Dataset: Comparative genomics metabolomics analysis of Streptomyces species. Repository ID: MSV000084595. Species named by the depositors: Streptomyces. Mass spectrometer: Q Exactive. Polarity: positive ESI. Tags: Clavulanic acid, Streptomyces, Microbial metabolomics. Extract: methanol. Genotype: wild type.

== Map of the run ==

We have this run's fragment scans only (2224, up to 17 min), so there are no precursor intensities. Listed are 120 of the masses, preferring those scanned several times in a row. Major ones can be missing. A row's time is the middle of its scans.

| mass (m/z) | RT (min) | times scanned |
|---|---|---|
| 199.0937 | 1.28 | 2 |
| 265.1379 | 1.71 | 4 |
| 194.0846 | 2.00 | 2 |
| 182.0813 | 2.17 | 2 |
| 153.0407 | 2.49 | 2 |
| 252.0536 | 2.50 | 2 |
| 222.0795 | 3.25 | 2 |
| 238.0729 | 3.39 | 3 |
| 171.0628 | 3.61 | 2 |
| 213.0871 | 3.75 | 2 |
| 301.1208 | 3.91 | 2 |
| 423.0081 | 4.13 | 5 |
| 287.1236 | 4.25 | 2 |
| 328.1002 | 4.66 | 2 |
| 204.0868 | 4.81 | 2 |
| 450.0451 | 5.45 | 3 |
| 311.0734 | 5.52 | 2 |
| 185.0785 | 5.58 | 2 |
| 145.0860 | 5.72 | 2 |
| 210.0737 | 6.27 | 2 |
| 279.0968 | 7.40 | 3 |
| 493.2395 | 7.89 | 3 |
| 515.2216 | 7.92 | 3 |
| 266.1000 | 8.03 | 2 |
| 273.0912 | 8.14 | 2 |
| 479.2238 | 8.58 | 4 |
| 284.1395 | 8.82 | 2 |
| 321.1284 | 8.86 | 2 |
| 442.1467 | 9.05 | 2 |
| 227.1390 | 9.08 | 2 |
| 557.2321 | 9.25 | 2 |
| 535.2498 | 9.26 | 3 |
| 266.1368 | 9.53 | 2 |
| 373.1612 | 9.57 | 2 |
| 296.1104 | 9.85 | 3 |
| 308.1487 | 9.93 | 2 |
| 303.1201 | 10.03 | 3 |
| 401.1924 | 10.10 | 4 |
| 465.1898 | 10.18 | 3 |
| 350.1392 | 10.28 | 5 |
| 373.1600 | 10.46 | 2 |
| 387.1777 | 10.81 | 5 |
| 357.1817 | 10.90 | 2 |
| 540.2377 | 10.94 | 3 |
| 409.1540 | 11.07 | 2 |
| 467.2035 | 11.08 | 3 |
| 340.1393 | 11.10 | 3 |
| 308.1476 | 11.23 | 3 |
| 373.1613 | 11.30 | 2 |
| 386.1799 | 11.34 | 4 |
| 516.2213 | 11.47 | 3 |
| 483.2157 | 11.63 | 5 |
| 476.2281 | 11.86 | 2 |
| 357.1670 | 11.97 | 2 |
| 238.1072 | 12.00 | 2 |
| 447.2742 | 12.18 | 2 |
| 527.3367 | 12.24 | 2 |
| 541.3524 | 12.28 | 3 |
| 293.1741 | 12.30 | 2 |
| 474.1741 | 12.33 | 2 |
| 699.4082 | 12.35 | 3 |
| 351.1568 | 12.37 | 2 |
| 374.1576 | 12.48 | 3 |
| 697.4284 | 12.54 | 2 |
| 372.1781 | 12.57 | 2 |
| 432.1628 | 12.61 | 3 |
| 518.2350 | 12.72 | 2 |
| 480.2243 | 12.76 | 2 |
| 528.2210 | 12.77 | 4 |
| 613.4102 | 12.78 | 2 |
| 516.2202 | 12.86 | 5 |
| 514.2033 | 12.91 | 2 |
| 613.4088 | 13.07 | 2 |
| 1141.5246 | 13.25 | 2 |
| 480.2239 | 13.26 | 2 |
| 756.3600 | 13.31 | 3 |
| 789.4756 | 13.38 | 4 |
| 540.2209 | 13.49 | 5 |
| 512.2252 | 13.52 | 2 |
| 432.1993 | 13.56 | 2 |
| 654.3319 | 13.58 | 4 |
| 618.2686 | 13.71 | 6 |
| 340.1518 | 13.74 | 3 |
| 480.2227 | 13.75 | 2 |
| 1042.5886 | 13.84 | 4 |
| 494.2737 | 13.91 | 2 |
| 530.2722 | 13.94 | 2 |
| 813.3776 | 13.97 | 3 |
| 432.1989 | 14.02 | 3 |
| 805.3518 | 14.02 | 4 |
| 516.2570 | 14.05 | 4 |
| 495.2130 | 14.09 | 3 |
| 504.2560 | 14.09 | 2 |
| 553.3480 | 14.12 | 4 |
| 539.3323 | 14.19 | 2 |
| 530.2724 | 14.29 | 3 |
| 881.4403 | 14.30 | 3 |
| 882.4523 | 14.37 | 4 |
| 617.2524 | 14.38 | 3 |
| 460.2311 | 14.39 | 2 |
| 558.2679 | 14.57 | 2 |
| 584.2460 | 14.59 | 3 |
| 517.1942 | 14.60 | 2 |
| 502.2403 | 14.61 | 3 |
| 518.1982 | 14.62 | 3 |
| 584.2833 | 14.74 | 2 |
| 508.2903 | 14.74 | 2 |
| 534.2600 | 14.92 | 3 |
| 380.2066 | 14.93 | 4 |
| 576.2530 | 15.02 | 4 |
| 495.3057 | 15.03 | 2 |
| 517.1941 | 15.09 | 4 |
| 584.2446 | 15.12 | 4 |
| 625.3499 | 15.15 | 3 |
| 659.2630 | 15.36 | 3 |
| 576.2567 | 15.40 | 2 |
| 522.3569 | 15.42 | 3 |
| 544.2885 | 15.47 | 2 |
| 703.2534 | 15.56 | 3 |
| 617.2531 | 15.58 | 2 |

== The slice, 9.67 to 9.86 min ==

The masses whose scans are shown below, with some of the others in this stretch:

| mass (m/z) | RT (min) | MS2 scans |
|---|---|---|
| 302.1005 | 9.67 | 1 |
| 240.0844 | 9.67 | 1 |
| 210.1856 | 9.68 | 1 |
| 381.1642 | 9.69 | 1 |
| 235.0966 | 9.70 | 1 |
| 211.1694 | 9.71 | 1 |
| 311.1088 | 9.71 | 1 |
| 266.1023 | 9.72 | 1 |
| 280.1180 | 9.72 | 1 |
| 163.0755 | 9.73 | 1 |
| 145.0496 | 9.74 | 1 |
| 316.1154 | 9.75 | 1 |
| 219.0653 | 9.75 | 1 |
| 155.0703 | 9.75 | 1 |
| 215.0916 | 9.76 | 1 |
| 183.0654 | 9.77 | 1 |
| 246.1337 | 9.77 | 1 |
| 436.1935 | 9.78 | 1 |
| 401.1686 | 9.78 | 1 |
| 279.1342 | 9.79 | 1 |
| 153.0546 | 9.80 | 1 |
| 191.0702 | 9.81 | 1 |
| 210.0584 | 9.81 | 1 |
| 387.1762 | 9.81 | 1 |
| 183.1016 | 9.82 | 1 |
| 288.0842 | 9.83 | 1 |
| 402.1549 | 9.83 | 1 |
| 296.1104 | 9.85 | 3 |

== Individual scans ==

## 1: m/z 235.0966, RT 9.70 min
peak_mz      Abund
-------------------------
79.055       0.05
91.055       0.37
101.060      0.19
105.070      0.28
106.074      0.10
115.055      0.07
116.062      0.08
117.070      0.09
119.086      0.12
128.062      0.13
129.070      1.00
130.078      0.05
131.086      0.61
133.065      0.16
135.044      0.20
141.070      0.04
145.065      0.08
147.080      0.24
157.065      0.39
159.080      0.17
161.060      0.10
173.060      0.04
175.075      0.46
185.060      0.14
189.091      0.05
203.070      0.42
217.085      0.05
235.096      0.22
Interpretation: Ion formula C13H15O4+; adduct and structure open. Estimated probability 0.99.
Peak formulas, by exact mass:
- 79.055: C6H7+
- 91.055: C7H7+
- 101.060: C5H9O2+
- 105.070: C8H9+
- 115.055: C9H7+
- 117.070: C9H9+
- 119.086: C9H11+
- 128.062: C10H8+•
- 129.070: C10H9+
- 131.086: C10H11+
- 133.065: C9H9O+
- 135.044: C8H7O2+
- 141.070: C11H9+ loss of C2H6O4
- 145.065: C10H9O+ loss of C3H6O3
- 147.080: C10H11O+ loss of C3H4O3
- 157.065: C11H9O+ loss of C2H6O3
- 159.080: C11H11O+ loss of C2H4O3
- 161.060: C10H9O2+ loss of C3H6O2
- 175.075: C11H11O2+ loss of C2H4O2
- 185.060: C12H9O2+
- 189.091: C12H13O2+ loss of CH2O2
- 203.070: C12H11O3+ loss of CH4O
- 217.085: C13H13O3+ loss of H2O
- 235.096: C13H15O4+ (precursor)

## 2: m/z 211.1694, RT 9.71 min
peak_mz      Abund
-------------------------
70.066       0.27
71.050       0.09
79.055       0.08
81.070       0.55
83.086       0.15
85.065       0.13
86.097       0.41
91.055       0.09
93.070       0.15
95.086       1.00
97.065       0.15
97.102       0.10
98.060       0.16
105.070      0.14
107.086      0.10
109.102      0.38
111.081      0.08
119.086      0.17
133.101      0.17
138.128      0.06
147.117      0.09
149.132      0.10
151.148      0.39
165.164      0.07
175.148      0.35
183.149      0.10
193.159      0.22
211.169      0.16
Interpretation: Mass differences fit H2O to 193.159, 2 H2O to 175.148, C2H4O2 to 151.148. By mass alone: 165.164 C12H21+, 151.148 C11H19+, 149.132 C11H17+, 138.128 C9H16N+, 111.081 C7H11O+, 109.102 C8H13+, 107.086 C8H11+, 97.102 C7H13+, 97.065 C6H9O+, 95.086 C7H11+, 93.070 C7H9+, 85.065 C5H9O+, 83.086 C6H11+, 81.070 C6H9+, 79.055 C6H7+, 71.050 C4H7O+.

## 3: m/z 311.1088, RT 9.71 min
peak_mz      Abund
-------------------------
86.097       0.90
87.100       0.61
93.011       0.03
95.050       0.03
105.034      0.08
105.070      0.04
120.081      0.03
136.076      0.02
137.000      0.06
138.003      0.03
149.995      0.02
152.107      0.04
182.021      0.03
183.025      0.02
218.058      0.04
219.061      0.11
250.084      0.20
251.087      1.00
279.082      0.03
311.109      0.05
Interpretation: Mass differences fit C2H4O2 to 251.087. By mass alone: 86.097 C5H12N+. Often a marker: 86.097 (leucine or isoleucine immonium); isomers are possible.

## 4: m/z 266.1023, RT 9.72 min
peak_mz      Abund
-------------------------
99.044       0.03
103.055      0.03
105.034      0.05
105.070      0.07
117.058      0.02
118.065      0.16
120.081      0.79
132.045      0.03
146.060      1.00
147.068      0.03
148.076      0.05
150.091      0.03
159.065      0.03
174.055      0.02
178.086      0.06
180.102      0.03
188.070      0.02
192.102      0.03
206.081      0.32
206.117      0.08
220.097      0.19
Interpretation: Ion formula C13H16NO5+; adduct and structure open. Estimated probability 0.99.
Peak formulas, by exact mass:
- 105.034: C7H5O+
- 105.070: C8H9+
- 118.065: C8H8N+
- 120.081: C8H10N+
- 146.060: C9H8NO+
- 148.076: C9H10NO+
- 178.086: C10H12NO2+ loss of C3H4O3
- 206.081: C11H12NO3+ loss of C2H4O2
- 220.097: C12H14NO3+ loss of CH2O2

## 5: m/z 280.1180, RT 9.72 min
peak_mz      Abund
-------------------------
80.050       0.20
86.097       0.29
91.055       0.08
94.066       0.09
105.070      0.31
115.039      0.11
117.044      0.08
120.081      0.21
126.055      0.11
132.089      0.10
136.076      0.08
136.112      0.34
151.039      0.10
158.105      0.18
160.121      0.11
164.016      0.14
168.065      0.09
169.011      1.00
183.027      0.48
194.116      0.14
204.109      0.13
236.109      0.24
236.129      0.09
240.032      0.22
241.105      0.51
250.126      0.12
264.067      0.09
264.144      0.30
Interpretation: Tentative composition C14H18NO5+. Some main peaks are unassigned, so the spectrum may be mixed.

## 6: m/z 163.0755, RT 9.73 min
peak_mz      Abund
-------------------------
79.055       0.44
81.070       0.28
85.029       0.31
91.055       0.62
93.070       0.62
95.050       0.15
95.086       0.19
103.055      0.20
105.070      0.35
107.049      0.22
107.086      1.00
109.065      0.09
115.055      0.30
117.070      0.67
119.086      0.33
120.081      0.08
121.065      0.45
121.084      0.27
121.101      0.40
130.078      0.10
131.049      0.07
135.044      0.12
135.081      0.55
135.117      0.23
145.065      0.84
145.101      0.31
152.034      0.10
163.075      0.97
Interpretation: Ion formula C10H11O2+; adduct and structure open. Estimated probability 1.00.
Peak formulas, by exact mass:
- 79.055: C6H7+ loss of C4H4O2
- 81.070: C6H9+ loss of C4H2O2
- 85.029: C4H5O2+ loss of C6H6
- 91.055: C7H7+ loss of C3H4O2
- 93.070: C7H9+ loss of C3H2O2
- 95.050: C6H7O+ loss of C4H4O
- 103.055: C8H7+ loss of C2H4O2
- 105.070: C8H9+ loss of C2H2O2
- 107.049: C7H7O+ loss of C3H4O
- 107.086: C8H11+ loss of C2O2
- 109.065: C7H9O+ loss of C3H2O
- 115.055: C9H7+ loss of CH4O2
- 117.070: C9H9+ loss of CH2O2
- 119.086: C9H11+ loss of CO2
- 121.065: C8H9O+ loss of C2H2O
- 131.049: C9H7O+ loss of CH4O
- 135.044: C8H7O2+ loss of C2H4
- 135.081: C9H11O+ loss of CO
- 145.065: C10H9O+ loss of H2O
- 163.075: C10H11O2+ (precursor)

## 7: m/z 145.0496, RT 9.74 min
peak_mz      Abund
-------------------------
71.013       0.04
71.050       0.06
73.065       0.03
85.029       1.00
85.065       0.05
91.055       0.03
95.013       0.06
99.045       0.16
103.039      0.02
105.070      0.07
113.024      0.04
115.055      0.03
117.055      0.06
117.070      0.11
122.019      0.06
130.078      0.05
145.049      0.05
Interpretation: Ion formula C6H9O4+; adduct and structure open. Estimated probability 1.00.
Peak formulas, by exact mass:
- 71.050: C4H7O+ loss of C2H2O3
- 85.029: C4H5O2+ loss of C2H4O2
- 95.013: C5H3O2+
- 99.045: C5H7O2+ loss of CH2O2
- 117.055: C5H9O3+ loss of CO
- 145.049: C6H9O4+ (precursor)

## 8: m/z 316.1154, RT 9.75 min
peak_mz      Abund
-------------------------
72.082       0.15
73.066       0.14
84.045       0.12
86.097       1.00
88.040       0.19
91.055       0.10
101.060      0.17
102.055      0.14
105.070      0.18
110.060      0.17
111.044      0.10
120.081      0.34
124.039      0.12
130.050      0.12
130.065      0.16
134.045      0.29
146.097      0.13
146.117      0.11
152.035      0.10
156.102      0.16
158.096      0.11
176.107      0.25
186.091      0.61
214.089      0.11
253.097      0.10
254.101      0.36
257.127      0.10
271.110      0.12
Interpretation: By mass alone: 158.096 C11H12N+, 156.102 C8H14NO2+, 146.117 C7H16NO2+, 146.097 C10H12N+, 130.065 C9H8N+, 130.050 C5H8NO3+, 124.039 C6H6NO2+, 120.081 C8H10N+, 111.044 C6H7O2+, 110.060 C6H8NO+, 105.070 C8H9+, 102.055 C4H8NO2+, 101.060 C5H9O2+, 91.055 C7H7+, 88.040 C3H6NO2+, 86.097 C5H12N+, 84.045 C4H6NO+, 73.066 C4H9O+. Often a marker: 130.065 (indole methylene), 120.081 (phenylalanine immonium), 86.097 (leucine or isoleucine immonium); isomers are possible.

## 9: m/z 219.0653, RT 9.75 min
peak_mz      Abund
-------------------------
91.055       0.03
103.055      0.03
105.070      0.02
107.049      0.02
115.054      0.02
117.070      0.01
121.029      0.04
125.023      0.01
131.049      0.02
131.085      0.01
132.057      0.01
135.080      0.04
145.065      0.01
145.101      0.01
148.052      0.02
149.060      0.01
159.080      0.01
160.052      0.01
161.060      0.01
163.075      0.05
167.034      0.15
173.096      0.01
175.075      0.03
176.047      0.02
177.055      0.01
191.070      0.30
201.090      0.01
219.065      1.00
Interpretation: Ion formula C12H11O4+; adduct and structure open. Estimated probability 1.00.
Peak formulas, by exact mass:
- 91.055: C7H7+
- 103.055: C8H7+
- 105.070: C8H9+
- 107.049: C7H7O+
- 115.054: C9H7+
- 121.029: C7H5O2+ loss of C5H6O2
- 125.023: C6H5O3+ loss of C6H6O
- 131.049: C9H7O+ loss of C3H4O3
- 135.080: C9H11O+ loss of C3O3
- 145.065: C10H9O+ loss of C2H2O3
- 163.075: C10H11O2+ loss of C2O2
- 167.034: C8H7O4+ loss of C4H4
- 175.075: C11H11O2+ loss of CO2
- 177.055: C10H9O3+ loss of C2H2O
- 191.070: C11H11O3+ loss of CO
- 219.065: C12H11O4+ (precursor)

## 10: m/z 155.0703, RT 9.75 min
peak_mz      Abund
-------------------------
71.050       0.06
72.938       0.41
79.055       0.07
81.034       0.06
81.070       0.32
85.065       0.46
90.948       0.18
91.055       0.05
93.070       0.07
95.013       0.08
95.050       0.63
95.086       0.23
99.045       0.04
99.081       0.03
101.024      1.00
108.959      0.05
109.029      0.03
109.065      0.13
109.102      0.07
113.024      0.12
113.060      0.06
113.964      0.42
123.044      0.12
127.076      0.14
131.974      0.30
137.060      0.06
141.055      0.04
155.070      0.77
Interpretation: Ion formula C8H11O3+; adduct and structure open. Estimated probability 1.00.
Peak formulas, by exact mass:
- 71.050: C4H7O+ loss of C4H4O2
- 79.055: C6H7+ loss of C2H4O3
- 81.034: C5H5O+ loss of C3H6O2
- 81.070: C6H9+ loss of C2H2O3
- 85.065: C5H9O+ loss of C3H2O2
- 91.055: C7H7+ loss of CH2O2 + H2O
- 93.070: C7H9+ loss of CH2O3
- 95.013: C5H3O2+ loss of C3H8O
- 95.050: C6H7O+ loss of C2H4O2
- 101.024: C4H5O3+ loss of C4H6
- 109.065: C7H9O+ loss of CH2O2
- 113.024: C5H5O3+ loss of C3H6
- 113.060: C6H9O2+ loss of C2H2O
- 123.044: C7H7O2+ loss of CH4O
- 127.076: C7H11O2+ loss of CO
- 137.060: C8H9O2+ loss of H2O
- 141.055: C7H9O3+ loss of CH2
- 155.070: C8H11O3+ (precursor)

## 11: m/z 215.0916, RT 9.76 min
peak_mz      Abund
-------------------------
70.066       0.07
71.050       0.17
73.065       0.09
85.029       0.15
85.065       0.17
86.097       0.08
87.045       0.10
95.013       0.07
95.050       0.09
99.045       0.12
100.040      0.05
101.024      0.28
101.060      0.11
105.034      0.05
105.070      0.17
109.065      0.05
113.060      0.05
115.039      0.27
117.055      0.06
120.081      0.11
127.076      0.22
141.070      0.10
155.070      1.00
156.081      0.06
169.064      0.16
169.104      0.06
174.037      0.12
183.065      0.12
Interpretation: Mass differences fit CH4O to 183.065, C2H4O2 to 155.070. Candidate ion formulas, none certain: C10H15O5+, score 0.83. Top candidate: [M+H]+ of C10H14O5. Assuming C10H15O5+: assigned ions: 183.065 C9H11O4+, 155.070 C8H11O3+, 127.076 C7H11O2+, 117.055 C5H9O3+, 115.039 C5H7O3+, 113.060 C6H9O2+, 109.065 C7H9O+, 105.070 C8H9+, 105.034 C7H5O+, 101.060 C5H9O2+, 101.024 C4H5O3+, 99.045 C5H7O2+, 95.050 C6H7O+, 95.013 C5H3O2+, 87.045 C4H7O2+, 85.065 C5H9O+, 85.029 C4H5O2+, 73.065 C4H9O+, 71.050 C4H7O+.

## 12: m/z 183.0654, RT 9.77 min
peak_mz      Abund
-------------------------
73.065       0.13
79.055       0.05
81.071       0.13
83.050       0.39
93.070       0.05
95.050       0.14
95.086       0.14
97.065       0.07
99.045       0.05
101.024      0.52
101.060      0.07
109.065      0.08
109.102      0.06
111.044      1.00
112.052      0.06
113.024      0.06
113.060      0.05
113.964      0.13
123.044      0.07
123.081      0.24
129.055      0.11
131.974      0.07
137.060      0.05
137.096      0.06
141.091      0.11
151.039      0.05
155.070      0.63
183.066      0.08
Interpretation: Ion formula C9H11O4+; adduct and structure open. A better scan would help confirm this. Estimated probability 0.96.
Peak formulas, by exact mass:
- 79.055: C6H7+
- 81.071: C6H9+
- 83.050: C5H7O+
- 93.070: C7H9+ loss of C2H2O4
- 95.050: C6H7O+ loss of C3H4O3
- 95.086: C7H11+ loss of C2O4
- 97.065: C6H9O+ loss of C3H2O3
- 99.045: C5H7O2+ loss of C4H4O2
- 101.024: C4H5O3+ loss of C5H6O
- 101.060: C5H9O2+ loss of C4H2O2
- 109.065: C7H9O+ loss of C2H2O3
- 111.044: C6H7O2+ loss of C3H4O2
- 113.024: C5H5O3+ loss of C4H6O
- 113.060: C6H9O2+ loss of C3H2O2
- 123.044: C7H7O2+ loss of C2H4O2
- 129.055: C6H9O3+ loss of C3H2O
- 137.060: C8H9O2+ loss of CH2O2
- 151.039: C8H7O3+ loss of CH4O
- 155.070: C8H11O3+ loss of CO
- 183.066: C9H11O4+ (precursor)

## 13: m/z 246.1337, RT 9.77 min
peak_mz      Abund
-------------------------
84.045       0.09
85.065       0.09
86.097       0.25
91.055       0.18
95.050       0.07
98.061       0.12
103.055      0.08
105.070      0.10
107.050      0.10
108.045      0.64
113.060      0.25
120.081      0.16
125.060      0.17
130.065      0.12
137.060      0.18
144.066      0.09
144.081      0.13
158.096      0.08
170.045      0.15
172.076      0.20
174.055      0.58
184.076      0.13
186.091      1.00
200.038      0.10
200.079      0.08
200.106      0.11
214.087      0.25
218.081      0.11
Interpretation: Tentative composition C11H20NO5+.

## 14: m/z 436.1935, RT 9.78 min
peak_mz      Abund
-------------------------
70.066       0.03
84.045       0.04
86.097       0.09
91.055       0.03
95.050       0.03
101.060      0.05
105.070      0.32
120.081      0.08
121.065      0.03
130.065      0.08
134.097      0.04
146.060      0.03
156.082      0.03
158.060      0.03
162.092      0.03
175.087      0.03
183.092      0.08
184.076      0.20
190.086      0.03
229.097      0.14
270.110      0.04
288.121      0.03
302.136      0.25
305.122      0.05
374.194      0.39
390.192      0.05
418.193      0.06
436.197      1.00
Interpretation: By mass alone: 134.097 C9H12N+, 130.065 C9H8N+, 121.065 C8H9O+, 120.081 C8H10N+, 105.070 C8H9+, 101.060 C5H9O2+, 95.050 C6H7O+, 91.055 C7H7+, 86.097 C5H12N+, 84.045 C4H6NO+. Often a marker: 130.065 (indole methylene), 120.081 (phenylalanine immonium); isomers are possible. Candidate ion formulas, none certain: C17H30N3O10+, score 0.33; C18H34N3O5S2+, score 0.14.

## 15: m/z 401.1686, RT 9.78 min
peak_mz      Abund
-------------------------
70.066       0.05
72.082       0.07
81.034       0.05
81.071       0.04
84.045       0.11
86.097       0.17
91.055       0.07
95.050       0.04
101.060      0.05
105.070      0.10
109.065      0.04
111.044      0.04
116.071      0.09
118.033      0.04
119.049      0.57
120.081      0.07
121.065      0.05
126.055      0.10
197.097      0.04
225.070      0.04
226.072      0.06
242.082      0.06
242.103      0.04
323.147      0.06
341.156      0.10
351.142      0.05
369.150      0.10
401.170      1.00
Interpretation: By mass alone: 126.055 C6H8NO2+, 121.065 C8H9O+, 120.081 C8H10N+, 116.071 C5H10NO2+, 111.044 C6H7O2+, 109.065 C7H9O+, 105.070 C8H9+, 101.060 C5H9O2+, 95.050 C6H7O+, 91.055 C7H7+, 86.097 C5H12N+, 84.045 C4H6NO+, 81.034 C5H5O+. Often a marker: 86.097 (leucine or isoleucine immonium), 84.045 (glutamate or glutamine fragment); isomers are possible.

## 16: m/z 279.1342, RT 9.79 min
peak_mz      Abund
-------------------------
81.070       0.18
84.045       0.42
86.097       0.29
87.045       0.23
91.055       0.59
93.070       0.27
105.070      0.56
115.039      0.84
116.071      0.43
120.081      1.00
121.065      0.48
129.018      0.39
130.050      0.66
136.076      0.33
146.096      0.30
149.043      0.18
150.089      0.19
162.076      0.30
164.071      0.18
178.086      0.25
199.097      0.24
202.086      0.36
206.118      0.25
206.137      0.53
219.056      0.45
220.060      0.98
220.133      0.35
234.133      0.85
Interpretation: Tentative composition C14H19N2O4+. This spectrum alone may not be enough to confirm it. Estimated probability 0.69.
Peak formulas, by exact mass:
- 81.070: C6H9+
- 84.045: C4H6NO+
- 86.097: C5H12N+
- 87.045: C4H7O2+
- 91.055: C7H7+
- 93.070: C7H9+
- 105.070: C8H9+
- 115.039: C5H7O3+
- 116.071: C5H10NO2+
- 120.081: C8H10N+
- 121.065: C8H9O+
- 129.018: C5H5O4+
- 130.050: C5H8NO3+
- 136.076: C8H10NO+
- 146.096: C10H12N+
- 162.076: C6H12NO4+
- 164.071: C9H10NO2+
- 178.086: C10H12NO2+
- 199.097: C10H15O4+ loss of C4H4N2
- 202.086: C12H12NO2+ loss of C2H7NO2
- 206.118: C12H16NO2+ loss of C2H3NO2
- 220.060: C11H10NO4+ loss of C3H9N
- 220.133: C13H18NO2+ loss of CHNO2
Ranked candidates for C14H18N2O4 [M+H]+:
- tyrosyl-proline, NC(Cc1ccc(O)cc1)C(=O)N1CCCC1C(=O)O 21%
- other 79%

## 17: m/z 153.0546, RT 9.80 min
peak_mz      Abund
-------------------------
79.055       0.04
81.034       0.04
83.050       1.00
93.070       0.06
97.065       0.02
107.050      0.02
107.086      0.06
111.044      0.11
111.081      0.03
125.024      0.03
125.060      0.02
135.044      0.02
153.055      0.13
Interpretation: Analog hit: 3-(4-methoxy-6-oxopyran-2-yl)butanoic acid | COc1cc(C(C)CC(=O)O)oc(=O)c1 | [M+H-H2O]+ | delta -42.0106 | -C2H2O. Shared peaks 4, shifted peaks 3. That gives C8H9O3+. The formula is firmer than the structure.
Peak formulas, by exact mass:
- 83.050: C5H7O+ loss of C3H2O2
- 97.065: C6H9O+ loss of C2O2
- 107.050: C7H7O+ loss of CH2O2
- 111.044: C6H7O2+ loss of C2H2O
- 125.024: C6H5O3+ loss of C2H4
- 125.060: C7H9O2+ loss of CO
- 153.055: C8H9O3+ (precursor)

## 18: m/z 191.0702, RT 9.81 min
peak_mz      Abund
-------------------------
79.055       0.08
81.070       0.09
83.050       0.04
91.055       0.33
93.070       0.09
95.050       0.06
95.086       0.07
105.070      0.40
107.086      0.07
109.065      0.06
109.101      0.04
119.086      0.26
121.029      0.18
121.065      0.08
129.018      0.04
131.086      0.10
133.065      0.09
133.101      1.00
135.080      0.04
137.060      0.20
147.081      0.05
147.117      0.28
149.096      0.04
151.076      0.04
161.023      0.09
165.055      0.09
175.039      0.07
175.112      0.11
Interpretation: Ion formula C11H11O3+; adduct and structure open. Estimated probability 1.00.
Peak formulas, by exact mass:
- 79.055: C6H7+
- 91.055: C7H7+
- 93.070: C7H9+ loss of C4H2O3
- 95.050: C6H7O+ loss of C5H4O2
- 105.070: C8H9+ loss of C3H2O3
- 107.086: C8H11+ loss of C3O3
- 109.065: C7H9O+ loss of C4H2O2
- 119.086: C9H11+ loss of C2O3
- 121.029: C7H5O2+ loss of C4H6O
- 121.065: C8H9O+ loss of C3H2O2
- 133.065: C9H9O+ loss of C2H2O2
- 137.060: C8H9O2+ loss of C3H2O
- 147.081: C10H11O+ loss of CO2
- 161.023: C9H5O3+ loss of C2H6
- 165.055: C9H9O3+ loss of C2H2
- 175.039: C10H7O3+ loss of CH4

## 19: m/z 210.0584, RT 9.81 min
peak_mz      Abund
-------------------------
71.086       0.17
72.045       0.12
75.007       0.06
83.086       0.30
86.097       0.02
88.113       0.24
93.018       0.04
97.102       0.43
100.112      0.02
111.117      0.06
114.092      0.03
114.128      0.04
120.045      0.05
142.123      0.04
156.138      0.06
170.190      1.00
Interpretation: Ion formula C10H12NO2S+; adduct and structure open. A better scan would help confirm this. Some main peaks are unassigned, so the spectrum may be mixed.

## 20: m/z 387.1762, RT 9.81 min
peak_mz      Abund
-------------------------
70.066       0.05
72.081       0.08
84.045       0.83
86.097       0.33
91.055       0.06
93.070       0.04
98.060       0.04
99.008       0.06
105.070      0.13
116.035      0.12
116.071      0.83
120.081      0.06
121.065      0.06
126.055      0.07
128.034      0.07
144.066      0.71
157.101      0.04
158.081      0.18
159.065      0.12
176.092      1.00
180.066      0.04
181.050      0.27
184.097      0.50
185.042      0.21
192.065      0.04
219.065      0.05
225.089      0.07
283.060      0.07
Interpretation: Tentative composition C17H27N2O8+. Estimated probability 0.56.
Peak formulas, by exact mass:
- 70.066: C4H8N+
- 72.081: C4H10N+
- 84.045: C4H6NO+
- 86.097: C5H12N+
- 91.055: C7H7+
- 99.008: C4H3O3+
- 105.070: C8H9+
- 116.035: C4H6NO3+
- 116.071: C5H10NO2+
- 120.081: C8H10N+
- 121.065: C8H9O+
- 126.055: C6H8NO2+
- 128.034: C5H6NO3+
- 144.066: C6H10NO3+
- 157.101: C12H13+
- 158.081: C7H12NO3+
- 159.065: C7H11O4+
- 176.092: C7H14NO4+
- 180.066: C9H10NO3+
- 181.050: C9H9O4+
- 184.097: C9H14NO3+
- 192.065: C10H10NO3+

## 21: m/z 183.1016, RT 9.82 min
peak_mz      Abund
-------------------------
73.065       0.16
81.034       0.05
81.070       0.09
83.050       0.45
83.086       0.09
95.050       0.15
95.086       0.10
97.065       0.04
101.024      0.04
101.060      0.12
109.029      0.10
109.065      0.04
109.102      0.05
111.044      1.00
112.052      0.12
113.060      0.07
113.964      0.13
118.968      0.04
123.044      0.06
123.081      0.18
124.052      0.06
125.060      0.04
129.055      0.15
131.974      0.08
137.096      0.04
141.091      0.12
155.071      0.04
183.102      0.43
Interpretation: Ion formula C10H15O3+; adduct and structure open. Estimated probability 1.00.
Peak formulas, by exact mass:
- 73.065: C4H9O+
- 81.034: C5H5O+
- 81.070: C6H9+
- 83.050: C5H7O+
- 83.086: C6H11+
- 95.050: C6H7O+ loss of C4H8O2
- 95.086: C7H11+ loss of C3H4O3
- 101.060: C5H9O2+ loss of C5H6O
- 109.029: C6H5O2+ loss of C4H10O
- 109.065: C7H9O+ loss of C3H6O2
- 109.102: C8H13+ loss of C2H2O3
- 111.044: C6H7O2+ loss of C4H8O
- 113.060: C6H9O2+ loss of C4H6O
- 123.044: C7H7O2+ loss of C3H8O
- 123.081: C8H11O+ loss of C2H4O2
- 129.055: C6H9O3+ loss of C4H6
- 141.091: C8H13O2+ loss of C2H2O
- 183.102: C10H15O3+ (precursor)

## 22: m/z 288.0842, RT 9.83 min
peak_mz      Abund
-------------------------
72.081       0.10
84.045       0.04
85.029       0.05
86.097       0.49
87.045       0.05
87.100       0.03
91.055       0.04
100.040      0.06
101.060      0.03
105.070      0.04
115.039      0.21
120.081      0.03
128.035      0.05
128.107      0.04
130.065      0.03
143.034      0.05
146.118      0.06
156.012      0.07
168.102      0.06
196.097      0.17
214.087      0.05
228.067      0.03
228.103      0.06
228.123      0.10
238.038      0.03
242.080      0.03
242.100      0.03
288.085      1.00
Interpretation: Tentative composition C13H15NNaO5+. Estimated probability 0.60.
Peak formulas, by exact mass:
- 72.081: C4H10N+
- 84.045: C4H6NO+
- 85.029: C4H5O2+
- 86.097: C5H12N+
- 87.045: C4H7O2+
- 91.055: C7H7+
- 100.040: C4H6NO2+
- 101.060: C5H9O2+
- 105.070: C8H9+
- 115.039: C5H7O3+
- 120.081: C8H10N+
- 128.035: C5H6NO3+
- 130.065: C9H8N+
- 143.034: C6H7O4+
- 168.102: C9H14NO2+
- 196.097: C10H14NO3+ loss of C3HNaO2
- 214.087: C13H12NO2+
- 242.080: C12H13NNaO3+ loss of CH2O2
- 288.085: C13H15NNaO5+ (precursor)

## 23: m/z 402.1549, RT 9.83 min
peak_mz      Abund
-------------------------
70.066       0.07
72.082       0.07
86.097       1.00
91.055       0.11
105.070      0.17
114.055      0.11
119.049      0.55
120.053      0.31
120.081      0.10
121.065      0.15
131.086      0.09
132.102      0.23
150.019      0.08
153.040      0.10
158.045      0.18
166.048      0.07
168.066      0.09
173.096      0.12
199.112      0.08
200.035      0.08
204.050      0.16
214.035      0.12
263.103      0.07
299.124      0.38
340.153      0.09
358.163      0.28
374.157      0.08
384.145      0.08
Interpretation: By mass alone: 168.066 C8H10NO3+, 158.045 C6H8NO4+, 132.102 C6H14NO2+, 131.086 C10H11+, 121.065 C8H9O+, 120.081 C8H10N+, 114.055 C5H8NO2+, 105.070 C8H9+, 91.055 C7H7+, 86.097 C5H12N+, 70.066 C4H8N+. Often a marker: 86.097 (leucine or isoleucine immonium); isomers are possible.

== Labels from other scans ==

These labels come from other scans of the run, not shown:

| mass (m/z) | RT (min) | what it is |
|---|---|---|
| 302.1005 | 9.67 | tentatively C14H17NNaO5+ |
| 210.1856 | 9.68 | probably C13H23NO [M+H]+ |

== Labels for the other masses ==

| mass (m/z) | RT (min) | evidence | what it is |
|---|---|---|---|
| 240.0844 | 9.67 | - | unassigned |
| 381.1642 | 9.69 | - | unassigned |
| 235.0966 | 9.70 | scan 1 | C13H15O4+ |
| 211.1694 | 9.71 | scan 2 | unassigned |
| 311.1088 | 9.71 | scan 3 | unassigned |
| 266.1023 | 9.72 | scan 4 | C13H16NO5+ |
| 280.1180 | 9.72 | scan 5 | tentatively C14H18NO5+ (the spectrum may be mixed) |
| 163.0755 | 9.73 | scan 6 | C10H11O2+ |
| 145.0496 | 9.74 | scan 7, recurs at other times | C6H9O4+ (perhaps background, or a peak's tail) |
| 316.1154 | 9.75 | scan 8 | unassigned |
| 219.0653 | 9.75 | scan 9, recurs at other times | C12H11O4+ (perhaps background, or a peak's tail) |
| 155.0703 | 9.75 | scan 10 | C8H11O3+ |
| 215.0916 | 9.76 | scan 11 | unassigned |
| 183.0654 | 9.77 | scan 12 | probably C9H11O4+ |
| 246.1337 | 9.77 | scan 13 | tentatively C11H20NO5+ |
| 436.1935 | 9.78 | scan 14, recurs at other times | unassigned (perhaps background, or a peak's tail) |
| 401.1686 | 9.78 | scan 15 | unassigned |
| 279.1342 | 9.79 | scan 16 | tentatively C14H19N2O4+ |
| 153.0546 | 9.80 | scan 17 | C8H9O3+ |
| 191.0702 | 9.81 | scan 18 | C11H11O3+ |
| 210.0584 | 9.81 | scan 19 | probably C10H12NO2S+ (the spectrum may be mixed) |
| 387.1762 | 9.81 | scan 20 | tentatively C17H27N2O8+ |
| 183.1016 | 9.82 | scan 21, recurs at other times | C10H15O3+ (perhaps background, or a peak's tail) |
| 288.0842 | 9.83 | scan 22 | tentatively C13H15NNaO5+ |
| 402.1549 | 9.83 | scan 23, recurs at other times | unassigned (perhaps background, or a peak's tail) |
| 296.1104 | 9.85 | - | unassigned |